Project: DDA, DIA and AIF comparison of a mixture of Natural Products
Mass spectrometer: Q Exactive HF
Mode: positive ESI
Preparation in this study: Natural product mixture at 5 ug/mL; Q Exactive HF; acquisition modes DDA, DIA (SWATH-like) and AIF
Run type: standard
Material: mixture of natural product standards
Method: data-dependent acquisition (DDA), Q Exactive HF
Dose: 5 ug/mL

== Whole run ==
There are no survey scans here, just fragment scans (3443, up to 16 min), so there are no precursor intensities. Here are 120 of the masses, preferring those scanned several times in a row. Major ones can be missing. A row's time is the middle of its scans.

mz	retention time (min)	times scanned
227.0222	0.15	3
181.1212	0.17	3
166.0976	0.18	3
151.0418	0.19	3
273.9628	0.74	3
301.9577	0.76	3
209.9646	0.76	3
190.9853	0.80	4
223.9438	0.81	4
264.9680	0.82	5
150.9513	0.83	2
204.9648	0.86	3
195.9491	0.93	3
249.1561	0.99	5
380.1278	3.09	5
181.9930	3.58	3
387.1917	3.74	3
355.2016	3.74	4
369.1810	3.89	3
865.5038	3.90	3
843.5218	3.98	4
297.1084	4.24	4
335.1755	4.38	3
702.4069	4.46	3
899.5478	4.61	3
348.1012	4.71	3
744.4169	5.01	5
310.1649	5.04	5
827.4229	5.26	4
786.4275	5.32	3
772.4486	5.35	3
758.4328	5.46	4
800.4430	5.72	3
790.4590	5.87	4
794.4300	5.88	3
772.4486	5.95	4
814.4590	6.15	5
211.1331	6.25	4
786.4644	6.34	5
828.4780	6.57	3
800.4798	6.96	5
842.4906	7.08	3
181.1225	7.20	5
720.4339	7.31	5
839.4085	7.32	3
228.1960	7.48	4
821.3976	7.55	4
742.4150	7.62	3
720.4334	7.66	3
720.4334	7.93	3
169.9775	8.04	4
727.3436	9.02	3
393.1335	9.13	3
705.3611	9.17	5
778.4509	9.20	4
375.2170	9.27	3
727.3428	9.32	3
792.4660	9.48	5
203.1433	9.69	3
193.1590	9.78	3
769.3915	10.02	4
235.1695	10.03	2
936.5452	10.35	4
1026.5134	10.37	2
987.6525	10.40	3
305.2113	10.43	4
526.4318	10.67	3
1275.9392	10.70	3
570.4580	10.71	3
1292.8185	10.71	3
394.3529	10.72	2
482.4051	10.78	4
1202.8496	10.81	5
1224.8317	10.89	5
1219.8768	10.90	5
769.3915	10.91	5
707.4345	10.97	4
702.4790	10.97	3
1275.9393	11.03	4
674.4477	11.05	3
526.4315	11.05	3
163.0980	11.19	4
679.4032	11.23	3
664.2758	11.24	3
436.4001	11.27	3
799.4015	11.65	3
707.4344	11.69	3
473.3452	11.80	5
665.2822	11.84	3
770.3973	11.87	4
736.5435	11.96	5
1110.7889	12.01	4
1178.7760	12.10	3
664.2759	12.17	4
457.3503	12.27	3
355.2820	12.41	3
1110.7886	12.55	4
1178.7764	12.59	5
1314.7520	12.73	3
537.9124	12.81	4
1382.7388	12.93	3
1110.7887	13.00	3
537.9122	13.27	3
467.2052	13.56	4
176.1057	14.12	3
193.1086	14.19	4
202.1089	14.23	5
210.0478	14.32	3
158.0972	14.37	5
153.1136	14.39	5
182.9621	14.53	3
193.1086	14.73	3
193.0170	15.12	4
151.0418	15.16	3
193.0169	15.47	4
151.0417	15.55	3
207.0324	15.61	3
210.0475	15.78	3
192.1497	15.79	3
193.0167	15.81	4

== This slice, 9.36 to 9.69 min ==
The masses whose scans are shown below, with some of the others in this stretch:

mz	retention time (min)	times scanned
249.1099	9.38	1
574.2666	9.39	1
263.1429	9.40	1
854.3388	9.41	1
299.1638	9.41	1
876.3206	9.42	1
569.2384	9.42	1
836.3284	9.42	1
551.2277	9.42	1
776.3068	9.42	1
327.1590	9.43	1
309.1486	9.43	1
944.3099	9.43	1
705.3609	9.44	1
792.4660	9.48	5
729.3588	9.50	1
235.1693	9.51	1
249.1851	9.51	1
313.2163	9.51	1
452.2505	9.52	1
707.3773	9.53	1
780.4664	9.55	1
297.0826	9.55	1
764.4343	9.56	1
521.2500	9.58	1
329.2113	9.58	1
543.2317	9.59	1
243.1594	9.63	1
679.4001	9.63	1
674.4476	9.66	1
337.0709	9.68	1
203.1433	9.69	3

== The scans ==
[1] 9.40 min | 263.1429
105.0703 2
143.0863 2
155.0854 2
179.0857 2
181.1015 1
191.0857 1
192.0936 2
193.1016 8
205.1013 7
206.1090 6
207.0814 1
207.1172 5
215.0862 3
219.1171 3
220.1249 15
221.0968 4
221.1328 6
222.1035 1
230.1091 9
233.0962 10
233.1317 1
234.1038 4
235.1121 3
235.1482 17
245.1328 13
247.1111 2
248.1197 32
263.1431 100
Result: The ion is C19H19O+. (p = 1.00).
Peak formulas, by exact mass:
105.0703 C8H9+
143.0863 C11H11+
155.0854 C12H11+
179.0857 C14H11+
193.1016 C15H13+
205.1013 C16H13+
206.1090 C16H14+•
207.0814 C15H11O+
207.1172 C16H15+
215.0862 C17H11+
219.1171 C17H15+
220.1249 C17H16+•
221.0968 C16H13O+
221.1328 C17H17+
230.1091 C18H14+•
233.0962 C17H13O+
234.1038 C17H14O+•
235.1121 C17H15O+
235.1482 C18H19+
245.1328 C19H17+
247.1111 C18H15O+
248.1197 C18H16O+•
263.1431 C19H19O+ precursor

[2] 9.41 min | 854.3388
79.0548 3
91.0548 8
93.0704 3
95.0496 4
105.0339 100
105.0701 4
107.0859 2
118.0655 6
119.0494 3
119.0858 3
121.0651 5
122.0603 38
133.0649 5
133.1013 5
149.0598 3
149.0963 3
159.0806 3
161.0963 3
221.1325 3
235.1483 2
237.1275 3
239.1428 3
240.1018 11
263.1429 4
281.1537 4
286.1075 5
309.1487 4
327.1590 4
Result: [M+H]+ of C47H51NO14; best candidate, uncertain: Paclitaxel, CC(=O)OC1C(=O)C2(C)C(O)CC3OCC3(OC(C)=O)C2C(OC(=O)c2ccccc2)C2(O)CC(OC(=O)C(O)C(NC(=O)c3ccccc3)c3ccccc3)C(C)=C1C2(C)C. (p = 0.53).
Peak formulas, by exact mass:
91.0548 C7H7+
95.0496 C6H7O+
105.0339 C7H5O+
105.0701 C8H9+
118.0655 C8H8N+
121.0651 C8H9O+
122.0603 C7H8NO+
133.0649 C9H9O+
133.1013 C10H13+
240.1018 C15H14NO2+
286.1075 C16H16NO4+
Structure candidates for C47H51NO14 [M+H]+, most likely first:
Paclitaxel, CC(=O)OC1C(=O)C2(C)C(O)CC3OCC3(OC(C)=O)C2C(OC(=O)c2ccccc2)C2(O)CC(OC(=O)C(O)C(NC(=O)c3ccccc3)c3ccccc3)C(C)=C1C2(C)C: 0.53
CC(=O)OC1C(=O)C2(C)C(O)CC3OCC3(OC(=O)c3ccccc3)C2C(OC(C)=O)C2(O)CC(OC(=O)C(O)C(NC(=O)c3ccccc3)c3ccccc3)C(C)=C1C2(C)C: 0.05
not listed: 0.42

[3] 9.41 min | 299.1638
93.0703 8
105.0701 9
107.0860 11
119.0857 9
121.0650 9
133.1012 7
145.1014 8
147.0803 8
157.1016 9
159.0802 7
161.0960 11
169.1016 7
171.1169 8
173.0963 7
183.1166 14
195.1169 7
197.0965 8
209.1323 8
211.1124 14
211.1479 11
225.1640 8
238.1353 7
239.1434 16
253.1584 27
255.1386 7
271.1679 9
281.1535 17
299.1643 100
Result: The ion is C19H23O3+. (p = 0.96).
Peak formulas, by exact mass:
93.0703 C7H9+
105.0701 C8H9+
107.0860 C8H11+
119.0857 C9H11+
121.0650 C8H9O+
133.1012 C10H13+
145.1014 C11H13+
147.0803 C10H11O+
157.1016 C12H13+
159.0802 C11H11O+
161.0960 C11H13O+
169.1016 C13H13+
171.1169 C13H15+
173.0963 C12H13O+
183.1166 C14H15+
195.1169 C15H15+
197.0965 C14H13O+
209.1323 C16H17+
211.1124 C15H15O+
211.1479 C16H19+
225.1640 C17H21+
238.1353 C17H18O+•
239.1434 C17H19O+
253.1584 C18H21O+
255.1386 C17H19O2+
281.1535 C19H21O2+
299.1643 C19H23O3+ precursor

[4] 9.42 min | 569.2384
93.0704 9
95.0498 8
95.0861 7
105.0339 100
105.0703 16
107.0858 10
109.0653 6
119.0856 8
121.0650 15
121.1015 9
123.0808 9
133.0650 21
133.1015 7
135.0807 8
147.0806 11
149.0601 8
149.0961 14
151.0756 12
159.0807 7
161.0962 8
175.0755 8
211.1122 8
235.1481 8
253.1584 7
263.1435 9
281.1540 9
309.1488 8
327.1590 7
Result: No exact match. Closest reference: Baccatin III, CC(=O)OC1=C2C(C)C(O)CC(O)(C(OC(=O)c3ccccc3)C3C4(OC(C)=O)COC4CC(O)C3(C)C1=O)C2(C)C ([M+H]+ 587.2487), shifted by -18.0106 (-H2O). 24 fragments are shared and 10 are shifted. Ion formula C31H37O10+. Likely change: water lost: an anhydro form, or an in-source dehydration ion of the same compound. The link is tentative.
Peak formulas, by exact mass:
93.0704 C7H9+
95.0498 C6H7O+
95.0861 C7H11+
105.0339 C7H5O+
105.0703 C8H9+
107.0858 C8H11+
109.0653 C7H9O+
119.0856 C9H11+
121.0650 C8H9O+
121.1015 C9H13+
123.0808 C8H11O+
133.0650 C9H9O+
133.1015 C10H13+
135.0807 C9H11O+
147.0806 C10H11O+
149.0601 C9H9O2+
149.0961 C10H13O+
151.0756 C9H11O2+
159.0807 C11H11O+
161.0962 C11H13O+
175.0755 C11H11O2+
211.1122 C15H15O+
235.1481 C18H19+
253.1584 C18H21O+
263.1435 C19H19O+
281.1540 C19H21O2+
309.1488 C20H21O3+
327.1590 C20H23O4+

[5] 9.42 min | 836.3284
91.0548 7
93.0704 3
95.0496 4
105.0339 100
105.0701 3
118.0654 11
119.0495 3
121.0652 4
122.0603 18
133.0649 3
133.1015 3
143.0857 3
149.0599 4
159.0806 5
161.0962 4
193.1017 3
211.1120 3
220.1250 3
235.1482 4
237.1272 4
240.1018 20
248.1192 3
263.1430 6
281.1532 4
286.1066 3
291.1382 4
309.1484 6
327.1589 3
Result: Elutes with scan 2, and together they fit one molecule, C47H51NO14, as [M+H]+ there and [M+H-H2O]+ here. The ion is then C47H50NO13+.
Peak formulas, by exact mass:
91.0548 C7H7+
93.0704 C7H9+
95.0496 C6H7O+
105.0339 C7H5O+
105.0701 C8H9+
118.0654 C8H8N+
119.0495 C8H7O+
121.0652 C8H9O+
122.0603 C7H8NO+
133.0649 C9H9O+
133.1015 C10H13+
143.0857 C11H11+
149.0599 C9H9O2+
159.0806 C11H11O+
161.0962 C11H13O+
193.1017 C15H13+
211.1120 C15H15O+
235.1482 C18H19+
237.1272 C17H17O+
240.1018 C15H14NO2+
263.1430 C19H19O+
281.1532 C19H21O2+
291.1382 C20H19O2+
309.1484 C20H21O3+
327.1589 C20H23O4+

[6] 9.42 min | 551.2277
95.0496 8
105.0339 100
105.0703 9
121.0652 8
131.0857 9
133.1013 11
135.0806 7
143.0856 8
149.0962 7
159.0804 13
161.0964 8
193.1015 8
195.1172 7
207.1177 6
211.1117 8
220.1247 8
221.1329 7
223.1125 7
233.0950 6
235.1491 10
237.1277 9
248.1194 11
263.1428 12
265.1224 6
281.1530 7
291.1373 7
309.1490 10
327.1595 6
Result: The ion is C31H35O9+. (p = 0.99).
Peak formulas, by exact mass:
95.0496 C6H7O+
105.0339 C7H5O+
105.0703 C8H9+
121.0652 C8H9O+
131.0857 C10H11+
133.1013 C10H13+
135.0806 C9H11O+
143.0856 C11H11+
149.0962 C10H13O+
159.0804 C11H11O+
161.0964 C11H13O+
193.1015 C15H13+
195.1172 C15H15+
207.1177 C16H15+
211.1117 C15H15O+
221.1329 C17H17+
223.1125 C16H15O+
235.1491 C18H19+
237.1277 C17H17O+
248.1194 C18H16O+•
263.1428 C19H19O+
265.1224 C18H17O2+
309.1490 C20H21O3+
327.1595 C20H23O4+

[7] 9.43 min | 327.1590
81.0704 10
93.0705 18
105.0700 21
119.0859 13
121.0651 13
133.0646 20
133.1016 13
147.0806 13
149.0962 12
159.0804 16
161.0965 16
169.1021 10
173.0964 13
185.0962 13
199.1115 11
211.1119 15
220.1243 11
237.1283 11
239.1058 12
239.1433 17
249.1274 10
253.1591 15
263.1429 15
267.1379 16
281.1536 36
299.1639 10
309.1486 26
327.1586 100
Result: The ion is C20H23O4+. (p = 1.00).
Peak formulas, by exact mass:
81.0704 C6H9+
93.0705 C7H9+
105.0700 C8H9+
119.0859 C9H11+
121.0651 C8H9O+
133.0646 C9H9O+
133.1016 C10H13+
147.0806 C10H11O+
149.0962 C10H13O+
159.0804 C11H11O+
161.0965 C11H13O+
169.1021 C13H13+
173.0964 C12H13O+
185.0962 C13H13O+
199.1115 C14H15O+
211.1119 C15H15O+
220.1243 C17H16+•
237.1283 C17H17O+
239.1433 C17H19O+
249.1274 C18H17O+
253.1591 C18H21O+
263.1429 C19H19O+
267.1379 C18H19O2+
281.1536 C19H21O2+
299.1639 C19H23O3+
309.1486 C20H21O3+
327.1586 C20H23O4+ precursor

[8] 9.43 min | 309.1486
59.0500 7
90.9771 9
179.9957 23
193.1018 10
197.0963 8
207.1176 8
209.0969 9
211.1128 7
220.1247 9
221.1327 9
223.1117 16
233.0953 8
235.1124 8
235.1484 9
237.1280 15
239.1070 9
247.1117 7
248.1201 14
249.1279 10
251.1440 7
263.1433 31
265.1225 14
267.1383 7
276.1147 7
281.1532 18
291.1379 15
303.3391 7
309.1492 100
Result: The ion is C20H21O3+. (p = 1.00).
Peak formulas, by exact mass:
59.0500 C3H7O+
193.1018 C15H13+
197.0963 C14H13O+
207.1176 C16H15+
209.0969 C15H13O+
211.1128 C15H15O+
220.1247 C17H16+•
221.1327 C17H17+
223.1117 C16H15O+
235.1124 C17H15O+
235.1484 C18H19+
237.1280 C17H17O+
239.1070 C16H15O2+
247.1117 C18H15O+
248.1201 C18H16O+•
249.1279 C18H17O+
251.1440 C18H19O+
263.1433 C19H19O+
265.1225 C18H17O2+
267.1383 C18H19O2+
276.1147 C19H16O2+•
281.1532 C19H21O2+
291.1379 C20H19O2+
309.1492 C20H21O3+ precursor

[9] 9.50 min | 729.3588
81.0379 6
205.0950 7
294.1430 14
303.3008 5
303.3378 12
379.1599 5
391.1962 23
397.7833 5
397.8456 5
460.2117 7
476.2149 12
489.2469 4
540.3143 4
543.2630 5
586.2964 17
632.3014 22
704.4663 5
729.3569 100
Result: Likely formula C37H50N6O8 ([M+Na]+, ion C37H50N6NaO8+). (p = 0.90).
Peak formulas, by exact mass:
205.0950 C9H14N2NaO2+
294.1430 C12H21N3NaO4+
303.3008 C17H39N2O2+
379.1599 C15H24N4NaO6+
391.1962 C17H28N4NaO5+
540.3143 C36H38N5+
586.2964 C28H43N4NaO8+•
729.3569 C37H50N6NaO8+ precursor
Structure candidates for C37H50N6O8 [M+Na]+, most likely first:
CCCC=CC=CC(=O)NC(Cc1ccccc1)C(=O)NC1COC(=O)C2CCCN2C(=O)C(C)NC(=O)C(C)N(C)C(=O)C2CCCN2C1=O (in silico): 0.17
not listed: 0.83

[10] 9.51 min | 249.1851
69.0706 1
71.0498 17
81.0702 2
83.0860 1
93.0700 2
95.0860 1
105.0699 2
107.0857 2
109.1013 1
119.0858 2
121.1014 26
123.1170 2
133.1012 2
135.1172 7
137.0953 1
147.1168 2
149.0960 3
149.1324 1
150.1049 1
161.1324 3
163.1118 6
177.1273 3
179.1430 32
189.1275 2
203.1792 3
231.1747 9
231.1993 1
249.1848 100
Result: The ion is C16H25O2+. (p = 0.99).
Peak formulas, by exact mass:
71.0498 C4H7O+
81.0702 C6H9+
83.0860 C6H11+
93.0700 C7H9+
95.0860 C7H11+
105.0699 C8H9+
107.0857 C8H11+
109.1013 C8H13+
119.0858 C9H11+
121.1014 C9H13+
123.1170 C9H15+
133.1012 C10H13+
135.1172 C10H15+
147.1168 C11H15+
149.0960 C10H13O+
161.1324 C12H17+
163.1118 C11H15O+
177.1273 C12H17O+
179.1430 C12H19O+
189.1275 C13H17O+
203.1792 C15H23+
231.1747 C16H23O+
249.1848 C16H25O2+ precursor

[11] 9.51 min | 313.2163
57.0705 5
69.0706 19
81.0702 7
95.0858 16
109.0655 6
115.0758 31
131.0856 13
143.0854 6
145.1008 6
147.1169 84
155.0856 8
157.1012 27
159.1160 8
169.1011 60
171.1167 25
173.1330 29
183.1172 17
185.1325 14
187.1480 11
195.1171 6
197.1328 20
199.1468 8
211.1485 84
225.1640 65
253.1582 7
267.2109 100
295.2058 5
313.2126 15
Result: The ion is C21H29O2+. (p = 1.00).
Peak formulas, by exact mass:
57.0705 C4H9+
69.0706 C5H9+
81.0702 C6H9+
95.0858 C7H11+
109.0655 C7H9O+
115.0758 C6H11O2+
131.0856 C10H11+
143.0854 C11H11+
145.1008 C11H13+
147.1169 C11H15+
155.0856 C12H11+
157.1012 C12H13+
169.1011 C13H13+
171.1167 C13H15+
173.1330 C13H17+
183.1172 C14H15+
185.1325 C14H17+
187.1480 C14H19+
195.1171 C15H15+
197.1328 C15H17+
211.1485 C16H19+
225.1640 C17H21+
253.1582 C18H21O+
267.2109 C20H27+
295.2058 C21H27O+

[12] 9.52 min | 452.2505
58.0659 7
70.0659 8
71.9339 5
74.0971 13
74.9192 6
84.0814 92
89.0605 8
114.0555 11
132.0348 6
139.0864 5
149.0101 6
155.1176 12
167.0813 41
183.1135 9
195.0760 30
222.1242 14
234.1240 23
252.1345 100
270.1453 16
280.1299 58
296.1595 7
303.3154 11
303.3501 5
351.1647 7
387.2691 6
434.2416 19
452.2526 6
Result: The ion is C21H34N5O6+. (p = 0.99).
Peak formulas, by exact mass:
58.0659 C3H8N+
70.0659 C4H8N+
74.0971 C4H12N+
84.0814 C5H10N+
114.0555 C5H8NO2+
139.0864 C7H11N2O+
155.1176 C8H15N2O+
167.0813 C8H11N2O2+
183.1135 C9H15N2O2+
195.0760 C9H11N2O3+
222.1242 C11H16N3O2+
234.1240 C12H16N3O2+
252.1345 C12H18N3O3+
270.1453 C12H20N3O4+
280.1299 C13H18N3O4+
434.2416 C21H32N5O5+
452.2526 C21H34N5O6+ precursor

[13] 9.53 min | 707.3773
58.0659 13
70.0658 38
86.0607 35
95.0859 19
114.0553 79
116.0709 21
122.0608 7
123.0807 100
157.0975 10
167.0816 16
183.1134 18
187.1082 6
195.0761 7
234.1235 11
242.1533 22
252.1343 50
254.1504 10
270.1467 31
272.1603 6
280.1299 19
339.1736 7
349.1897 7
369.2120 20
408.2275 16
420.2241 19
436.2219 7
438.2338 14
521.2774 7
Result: Appears at about the same time as scan 9, and the two masses fit one molecule, C37H50N6O8, as [M+Na]+ there and [M+H]+ here. The ion is then C37H51N6O8+.
Peak formulas, by exact mass:
58.0659 C3H8N+
70.0658 C4H8N+
86.0607 C4H8NO+
95.0859 C7H11+
114.0553 C5H8NO2+
116.0709 C5H10NO2+
122.0608 C7H8NO+
123.0807 C8H11O+
157.0975 C7H13N2O2+
167.0816 C8H11N2O2+
183.1134 C9H15N2O2+
187.1082 C8H15N2O3+
195.0761 C9H11N2O3+
234.1235 C12H16N3O2+
242.1533 C14H18N4+•
252.1343 C12H18N3O3+
254.1504 C12H20N3O3+
270.1467 C14H22O5+•
272.1603 C12H22N3O4+
280.1299 C13H18N3O4+
420.2241 C20H30N5O5+
521.2774 C29H37N4O5+
Structure candidates for C37H50N6O8 [M+H]+, most likely first:
CCCC=CC=CC(=O)NC(Cc1ccccc1)C(=O)NC1COC(=O)C2CCCN2C(=O)C(C)NC(=O)C(C)N(C)C(=O)C2CCCN2C1=O (in silico): 0.19
not listed: 0.81

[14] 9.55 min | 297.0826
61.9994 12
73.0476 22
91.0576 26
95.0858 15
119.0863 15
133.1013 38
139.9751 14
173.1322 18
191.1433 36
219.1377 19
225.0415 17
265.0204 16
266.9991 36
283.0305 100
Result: By mass alone: 95.0858 C7H11+.

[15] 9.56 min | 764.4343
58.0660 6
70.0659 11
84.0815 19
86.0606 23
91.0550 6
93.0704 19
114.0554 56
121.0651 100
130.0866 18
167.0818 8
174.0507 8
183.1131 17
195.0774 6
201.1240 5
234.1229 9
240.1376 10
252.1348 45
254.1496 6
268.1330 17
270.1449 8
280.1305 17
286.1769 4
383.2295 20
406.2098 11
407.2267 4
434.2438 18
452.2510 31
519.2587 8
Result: Best ion formula, uncertain: C40H58N7O8+. (p = 0.56).
Peak formulas, by exact mass:
58.0660 C3H8N+
70.0659 C4H8N+
84.0815 C5H10N+
86.0606 C4H8NO+
91.0550 C7H7+
93.0704 C7H9+
114.0554 C5H8NO2+
121.0651 C8H9O+
130.0866 C6H12NO2+
167.0818 C8H11N2O2+
174.0507 C5H8N3O4+
183.1131 C9H15N2O2+
195.0774 C9H11N2O3+
201.1240 C9H17N2O3+
252.1348 C12H18N3O3+
254.1496 C12H20N3O3+
268.1330 C17H18NO2+
270.1449 C12H20N3O4+
383.2295 C18H31N4O5+
406.2098 C19H28N5O5+
434.2438 C26H32N3O3+
452.2510 C21H34N5O6+

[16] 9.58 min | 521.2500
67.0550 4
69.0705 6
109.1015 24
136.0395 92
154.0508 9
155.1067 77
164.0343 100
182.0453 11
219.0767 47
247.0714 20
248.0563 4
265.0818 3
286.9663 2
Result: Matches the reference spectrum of Antimycin A3. Formula C26H36N2O9, ion [M+H]+, structure CCCCC1C(=O)OC(C)C(NC(=O)c2cccc(NC=O)c2O)C(=O)OC(C)C1OC(=O)CC(C)C.
Peak formulas, by exact mass:
67.0550 C5H7+
109.1015 C8H13+
136.0395 C7H6NO2+
154.0508 C7H8NO3+
155.1067 C9H15O2+
164.0343 C8H6NO3+
182.0453 C8H8NO4+
219.0767 C11H11N2O3+
247.0714 C12H11N2O4+
265.0818 C12H13N2O5+

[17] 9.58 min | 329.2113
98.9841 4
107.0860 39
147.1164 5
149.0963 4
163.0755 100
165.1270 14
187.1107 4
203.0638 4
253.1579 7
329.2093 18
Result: The ion is C21H29O3+. (p = 1.00).
Peak formulas, by exact mass:
107.0860 C8H11+
147.1164 C11H15+
149.0963 C10H13O+
163.0755 C10H11O2+
165.1270 C11H17O+
329.2093 C21H29O3+ precursor

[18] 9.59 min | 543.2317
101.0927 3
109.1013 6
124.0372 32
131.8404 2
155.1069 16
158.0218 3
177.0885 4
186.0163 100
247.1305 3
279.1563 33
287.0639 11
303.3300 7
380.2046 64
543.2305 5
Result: Comes out with scan 16, and together they fit one molecule, C26H36N2O9, as [M+H]+ there and [M+Na]+ here. Antimycin A3, CCCCC1C(=O)OC(C)C(NC(=O)c2cccc(NC=O)c2O)C(=O)OC(C)C1OC(=O)CC(C)C or a close isomer (C26H36N2O9, [M+Na]+). (p = 0.96).
Peak formulas, by exact mass:
109.1013 C8H13+
124.0372 C4H7NNaO2+
155.1069 C9H15O2+
177.0885 C9H14NaO2+
186.0163 C8H5NNaO3+
287.0639 C12H12N2NaO5+
380.2046 C18H31NNaO6+
543.2305 C26H36N2NaO9+ precursor
Structure candidates for C26H36N2O9 [M+Na]+, most likely first:
Antimycin A3, CCCCC1C(=O)OC(C)C(NC(=O)c2cccc(NC=O)c2O)C(=O)OC(C)C1OC(=O)CC(C)C: 0.38
Antimycin A3a 2'R-epimer, CCCCC1C(=O)OC(C)C(NC(=O)c2cccc(NC=O)c2O)C(=O)OC(C)C1OC(=O)C(C)CC: 0.06
CCCCOC1C(C)OC(=O)C(NC(=O)c2cccc(NC=O)c2O)C(C)OC(=O)C1CCC1COC1: 0.06
CCCCC1C(=O)OC(C)C(NC(=O)c2ccc(NC=O)c(O)c2)C(=O)OC(C)C1OC(=O)C(C)(C)C: 0.04
not listed: 0.46

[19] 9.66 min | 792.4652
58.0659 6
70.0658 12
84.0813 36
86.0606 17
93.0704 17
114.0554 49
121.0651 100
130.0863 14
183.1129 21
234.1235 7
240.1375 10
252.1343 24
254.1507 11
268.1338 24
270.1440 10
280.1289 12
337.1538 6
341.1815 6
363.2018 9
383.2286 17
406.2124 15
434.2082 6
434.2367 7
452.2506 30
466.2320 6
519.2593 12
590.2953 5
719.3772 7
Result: By mass alone: 130.0863 C6H12NO2+, 121.0651 C8H9O+, 114.0554 C5H8NO2+, 93.0704 C7H9+, 86.0606 C4H8NO+, 84.0813 C5H10N+, 70.0658 C4H8N+. Often a marker: 84.0813 (lysine or pipecolate immonium); isomers are possible.

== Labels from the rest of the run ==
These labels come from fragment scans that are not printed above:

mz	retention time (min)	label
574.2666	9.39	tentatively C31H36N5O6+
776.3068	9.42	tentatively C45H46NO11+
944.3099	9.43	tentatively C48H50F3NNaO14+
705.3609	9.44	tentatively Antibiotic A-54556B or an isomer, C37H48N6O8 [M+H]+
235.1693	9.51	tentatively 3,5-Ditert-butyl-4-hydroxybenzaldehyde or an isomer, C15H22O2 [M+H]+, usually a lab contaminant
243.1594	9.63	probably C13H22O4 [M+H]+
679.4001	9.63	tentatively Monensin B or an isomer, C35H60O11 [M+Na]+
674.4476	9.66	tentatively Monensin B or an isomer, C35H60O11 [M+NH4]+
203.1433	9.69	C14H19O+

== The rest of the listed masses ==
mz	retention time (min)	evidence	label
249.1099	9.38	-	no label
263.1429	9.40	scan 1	C19H19O+
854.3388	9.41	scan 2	tentatively Paclitaxel, C47H51NO14 [M+H]+
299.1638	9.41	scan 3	C19H23O3+
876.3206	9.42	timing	probably [M+Na]+ of the molecule that gives 854.3388 (tentatively Paclitaxel)
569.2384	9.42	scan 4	C31H37O10+
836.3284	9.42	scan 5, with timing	probably [M+H-H2O]+ of the molecule that gives 854.3388 (tentatively Paclitaxel)
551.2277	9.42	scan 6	C31H35O9+
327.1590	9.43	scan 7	C20H23O4+
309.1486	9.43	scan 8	C20H21O3+
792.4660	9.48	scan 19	no label
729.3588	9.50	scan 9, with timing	probably [M+Na]+ of the molecule that gives 707.3773 (C37H50N6O8)
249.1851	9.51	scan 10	C16H25O2+
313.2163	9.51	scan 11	C21H29O2+
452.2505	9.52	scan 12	C21H34N5O6+
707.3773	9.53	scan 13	probably C37H50N6O8 [M+H]+
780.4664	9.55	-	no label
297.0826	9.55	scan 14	no label
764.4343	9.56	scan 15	tentatively C40H58N7O8+
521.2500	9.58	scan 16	putatively Antimycin A3, C26H36N2O9 [M+H]+
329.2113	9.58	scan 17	C21H29O3+
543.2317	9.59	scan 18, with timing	probably [M+Na]+ of the molecule that gives 521.2500 (putatively Antimycin A3)
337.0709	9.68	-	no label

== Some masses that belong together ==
- At 9.41 min, 3 masses probably come from one molecule, tentatively Paclitaxel (C47H51NO14): 854.3388 [M+H]+, 876.3206 [M+Na]+ and 836.3284 [M+H-H2O]+.
- At 9.53 min, 2 masses probably come from one molecule, C37H50N6O8: 707.3773 [M+H]+ and 729.3588 [M+Na]+.
- At 9.58 min, 2 masses probably come from one molecule, putatively Antimycin A3 (C26H36N2O9): 521.2500 [M+H]+ and 543.2317 [M+Na]+.